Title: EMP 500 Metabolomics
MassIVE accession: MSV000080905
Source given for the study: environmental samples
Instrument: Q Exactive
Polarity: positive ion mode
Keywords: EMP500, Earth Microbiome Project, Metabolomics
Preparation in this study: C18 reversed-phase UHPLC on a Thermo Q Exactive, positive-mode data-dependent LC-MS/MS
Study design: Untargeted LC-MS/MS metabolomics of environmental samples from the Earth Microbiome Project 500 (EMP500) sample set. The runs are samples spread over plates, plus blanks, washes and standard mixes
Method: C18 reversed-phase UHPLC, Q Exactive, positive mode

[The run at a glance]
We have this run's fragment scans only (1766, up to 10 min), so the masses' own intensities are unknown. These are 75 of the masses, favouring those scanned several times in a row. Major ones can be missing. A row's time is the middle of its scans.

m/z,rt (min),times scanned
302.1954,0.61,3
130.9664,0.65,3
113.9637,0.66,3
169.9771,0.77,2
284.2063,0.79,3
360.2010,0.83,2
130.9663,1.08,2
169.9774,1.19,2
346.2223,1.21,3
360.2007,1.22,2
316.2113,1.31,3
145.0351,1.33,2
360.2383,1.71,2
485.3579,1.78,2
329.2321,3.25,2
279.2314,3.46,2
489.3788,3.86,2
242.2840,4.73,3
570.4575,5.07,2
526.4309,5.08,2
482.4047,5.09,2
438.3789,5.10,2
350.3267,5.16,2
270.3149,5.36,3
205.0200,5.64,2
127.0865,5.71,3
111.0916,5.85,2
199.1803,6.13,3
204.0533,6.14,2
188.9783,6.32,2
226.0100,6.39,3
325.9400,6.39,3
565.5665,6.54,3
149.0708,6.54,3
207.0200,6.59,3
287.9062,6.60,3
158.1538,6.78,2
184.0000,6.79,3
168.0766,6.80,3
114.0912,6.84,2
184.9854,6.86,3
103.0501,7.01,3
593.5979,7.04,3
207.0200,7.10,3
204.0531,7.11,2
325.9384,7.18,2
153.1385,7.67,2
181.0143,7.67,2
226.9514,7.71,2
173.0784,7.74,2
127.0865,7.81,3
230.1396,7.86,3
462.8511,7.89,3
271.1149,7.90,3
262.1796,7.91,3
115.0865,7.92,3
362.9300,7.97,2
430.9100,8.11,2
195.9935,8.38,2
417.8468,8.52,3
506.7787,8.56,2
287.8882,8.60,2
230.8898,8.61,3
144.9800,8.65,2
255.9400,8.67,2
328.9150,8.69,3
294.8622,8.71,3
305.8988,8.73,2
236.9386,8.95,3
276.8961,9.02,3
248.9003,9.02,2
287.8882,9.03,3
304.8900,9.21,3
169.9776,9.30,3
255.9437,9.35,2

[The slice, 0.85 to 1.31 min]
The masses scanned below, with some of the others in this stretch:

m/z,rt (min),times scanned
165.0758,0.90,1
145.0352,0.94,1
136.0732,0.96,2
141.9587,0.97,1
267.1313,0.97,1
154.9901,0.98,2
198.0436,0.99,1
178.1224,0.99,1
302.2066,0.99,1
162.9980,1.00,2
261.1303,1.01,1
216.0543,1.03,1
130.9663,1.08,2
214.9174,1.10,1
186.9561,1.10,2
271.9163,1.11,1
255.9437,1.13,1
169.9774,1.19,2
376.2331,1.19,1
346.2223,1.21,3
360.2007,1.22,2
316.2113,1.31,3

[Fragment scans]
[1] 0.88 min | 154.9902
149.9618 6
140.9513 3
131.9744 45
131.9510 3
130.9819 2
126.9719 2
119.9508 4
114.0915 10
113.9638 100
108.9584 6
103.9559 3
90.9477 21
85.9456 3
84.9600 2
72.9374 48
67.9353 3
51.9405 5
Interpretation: Reads as inorganic or metal-containing ion. Confidence 0.80.

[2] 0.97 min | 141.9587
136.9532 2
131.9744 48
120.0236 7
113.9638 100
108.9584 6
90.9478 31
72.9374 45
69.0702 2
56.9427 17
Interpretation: Reads as inorganic or metal-containing ion. Confidence 0.80.

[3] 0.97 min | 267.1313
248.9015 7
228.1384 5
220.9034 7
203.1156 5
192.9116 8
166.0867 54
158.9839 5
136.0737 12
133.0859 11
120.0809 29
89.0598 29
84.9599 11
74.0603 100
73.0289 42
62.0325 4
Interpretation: Tentatively H-Thr-Phe-OH, CC(O)C(N)C(=O)NC(Cc1ccccc1)C(=O)O or a related isomer (C13H18N2O4, [M+H]+). Confidence 0.66.
Peak assignments: 73.0289: C3H5O2+ | 74.0603: C3H8NO+ | 89.0598: C4H9O2+ | 120.0809: C8H10N+ | 133.0859: C6H13O3+ | 166.0867: C9H12NO2+
Chance of each structure for C13H18N2O4 [M+H]+: 0.36 H-Thr-Phe-OH, CC(O)C(N)C(=O)NC(Cc1ccccc1)C(=O)O | 0.64 something else

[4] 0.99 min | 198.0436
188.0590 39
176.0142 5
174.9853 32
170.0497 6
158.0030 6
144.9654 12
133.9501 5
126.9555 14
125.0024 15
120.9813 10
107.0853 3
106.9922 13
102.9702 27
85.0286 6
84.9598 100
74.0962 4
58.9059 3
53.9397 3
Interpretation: Probably not a sample metabolite as such: calcium adduct ion, CaC7H12NO3+. Confidence 0.80.

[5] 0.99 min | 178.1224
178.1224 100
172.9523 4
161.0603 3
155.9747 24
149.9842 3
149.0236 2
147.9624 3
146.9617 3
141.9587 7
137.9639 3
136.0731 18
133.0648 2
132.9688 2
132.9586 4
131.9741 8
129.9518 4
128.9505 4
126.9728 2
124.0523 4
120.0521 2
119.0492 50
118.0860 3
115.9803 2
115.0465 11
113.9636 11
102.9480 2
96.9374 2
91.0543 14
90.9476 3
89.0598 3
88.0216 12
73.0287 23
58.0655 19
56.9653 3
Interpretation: [M]+ of C11H16NO; best candidate, uncertain: trimethyl(phenacyl)azanium, C[N+](C)(C)CC(=O)c1ccccc1.

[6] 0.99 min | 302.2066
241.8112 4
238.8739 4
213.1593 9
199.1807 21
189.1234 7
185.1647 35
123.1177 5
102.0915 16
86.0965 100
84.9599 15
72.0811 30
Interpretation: Tentatively Ile-Val-Ala, CCC(C)C(N)C(=O)NC(C(=O)NC(C)C(=O)O)C(C)C or a related isomer (C14H27N3O4, [M+H]+). Confidence 0.50.
Peak assignments: 72.0811: C4H10N+ | 86.0965: C5H12N+ | 102.0915: C5H12NO+ | 123.1177: C9H15+ | 185.1647: C10H21N2O+ | 189.1234: C8H17N2O3+ | 199.1807: C11H23N2O+ | 213.1593: C11H21N2O2+
Chance of each structure for C14H27N3O4 [M+H]+: 0.24 Ile-Val-Ala, CCC(C)C(N)C(=O)NC(C(=O)NC(C)C(=O)O)C(C)C | 0.04 Val-Ile-Ala, CCC(C)C(NC(=O)C(N)C(C)C)C(=O)NC(C)C(=O)O | 0.03 Leu-Val-Ala, CC(C)CC(N)C(=O)NC(C(=O)NC(C)C(=O)O)C(C)C | 0.69 something else

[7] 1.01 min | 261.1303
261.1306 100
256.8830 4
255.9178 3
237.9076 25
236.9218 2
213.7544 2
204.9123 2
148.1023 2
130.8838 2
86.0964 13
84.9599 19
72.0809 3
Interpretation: Reads as inorganic or metal-containing ion. A better scan would help confirm this. Confidence 0.76.

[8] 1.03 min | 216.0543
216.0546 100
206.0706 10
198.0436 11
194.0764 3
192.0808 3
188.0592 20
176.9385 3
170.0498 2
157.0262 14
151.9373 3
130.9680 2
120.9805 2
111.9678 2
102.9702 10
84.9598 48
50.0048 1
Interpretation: Probably not a sample metabolite as such: calcium adduct ion, CaC8H13N2ONa+. Confidence 0.62.

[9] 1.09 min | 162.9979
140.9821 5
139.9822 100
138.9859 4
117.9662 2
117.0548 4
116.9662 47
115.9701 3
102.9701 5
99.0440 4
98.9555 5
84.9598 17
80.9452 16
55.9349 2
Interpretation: Reads as inorganic or metal-containing ion. Confidence 0.80.

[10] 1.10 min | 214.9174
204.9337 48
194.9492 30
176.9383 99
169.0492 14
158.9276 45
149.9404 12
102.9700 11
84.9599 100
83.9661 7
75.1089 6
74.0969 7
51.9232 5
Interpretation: Reads as inorganic or metal-containing ion. Confidence 0.80.

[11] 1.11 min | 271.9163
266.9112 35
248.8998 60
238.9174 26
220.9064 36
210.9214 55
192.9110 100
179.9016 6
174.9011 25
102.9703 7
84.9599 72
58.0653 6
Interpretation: Reads as inorganic or metal-containing ion. Confidence 0.80.

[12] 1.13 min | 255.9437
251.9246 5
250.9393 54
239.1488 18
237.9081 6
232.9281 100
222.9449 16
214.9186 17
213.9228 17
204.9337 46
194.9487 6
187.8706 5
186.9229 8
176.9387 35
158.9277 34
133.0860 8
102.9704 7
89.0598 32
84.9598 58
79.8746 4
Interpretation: Reads as inorganic or metal-containing ion. Confidence 0.80.

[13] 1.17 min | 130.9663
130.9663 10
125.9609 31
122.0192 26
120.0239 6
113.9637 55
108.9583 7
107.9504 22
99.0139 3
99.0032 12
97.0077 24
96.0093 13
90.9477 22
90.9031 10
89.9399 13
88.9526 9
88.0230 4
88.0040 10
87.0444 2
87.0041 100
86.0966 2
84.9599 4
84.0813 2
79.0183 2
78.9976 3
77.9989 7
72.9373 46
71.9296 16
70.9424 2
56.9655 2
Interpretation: Probably not a sample metabolite as such: iron adduct ion, FeC2H5NO2+. Confidence 0.97.

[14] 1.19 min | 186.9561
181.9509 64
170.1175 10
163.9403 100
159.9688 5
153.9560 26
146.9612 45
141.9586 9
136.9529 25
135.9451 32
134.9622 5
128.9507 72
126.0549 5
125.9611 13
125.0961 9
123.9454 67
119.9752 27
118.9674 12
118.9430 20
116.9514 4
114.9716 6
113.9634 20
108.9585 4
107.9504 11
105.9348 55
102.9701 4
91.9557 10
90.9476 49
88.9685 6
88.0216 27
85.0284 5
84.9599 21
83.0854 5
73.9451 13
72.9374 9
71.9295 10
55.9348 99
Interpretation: Reads as inorganic or metal-containing ion. Confidence 0.80.

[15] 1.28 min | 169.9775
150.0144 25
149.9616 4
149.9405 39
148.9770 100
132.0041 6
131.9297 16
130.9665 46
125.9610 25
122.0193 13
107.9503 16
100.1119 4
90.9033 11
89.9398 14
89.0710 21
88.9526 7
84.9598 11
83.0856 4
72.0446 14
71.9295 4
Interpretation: Reads as inorganic or metal-containing ion. Confidence 0.80.

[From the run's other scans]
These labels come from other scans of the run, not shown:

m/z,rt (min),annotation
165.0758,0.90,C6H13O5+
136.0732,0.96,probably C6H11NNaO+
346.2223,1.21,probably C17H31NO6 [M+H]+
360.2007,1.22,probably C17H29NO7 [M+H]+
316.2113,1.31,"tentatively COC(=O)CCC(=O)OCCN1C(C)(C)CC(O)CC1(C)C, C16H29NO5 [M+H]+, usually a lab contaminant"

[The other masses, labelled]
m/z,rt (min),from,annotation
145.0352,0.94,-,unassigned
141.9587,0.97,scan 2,probably an inorganic or metal-containing ion
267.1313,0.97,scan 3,"tentatively H-Thr-Phe-OH or an isomer, C13H18N2O4 [M+H]+"
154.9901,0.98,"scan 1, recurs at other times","probably an inorganic or metal-containing ion (perhaps background, or a peak's tail)"
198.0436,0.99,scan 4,probably a calcium adduct ion
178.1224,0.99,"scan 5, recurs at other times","tentatively trimethyl(phenacyl)azanium, C11H16NO [M]+ (perhaps background, or a peak's tail)"
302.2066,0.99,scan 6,"tentatively Ile-Val-Ala or an isomer, C14H27N3O4 [M+H]+"
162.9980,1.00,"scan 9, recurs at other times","probably an inorganic or metal-containing ion (perhaps background, or a peak's tail)"
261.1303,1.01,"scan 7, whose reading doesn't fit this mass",unassigned
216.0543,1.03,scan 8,probably a calcium adduct ion
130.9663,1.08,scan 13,probably an iron adduct ion
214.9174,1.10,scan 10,probably an inorganic or metal-containing ion
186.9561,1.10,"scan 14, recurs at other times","probably an inorganic or metal-containing ion (perhaps background, or a peak's tail)"
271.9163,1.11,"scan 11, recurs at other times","probably an inorganic or metal-containing ion (perhaps background, or a peak's tail)"
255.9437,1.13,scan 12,probably an inorganic or metal-containing ion
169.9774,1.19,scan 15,probably an inorganic or metal-containing ion
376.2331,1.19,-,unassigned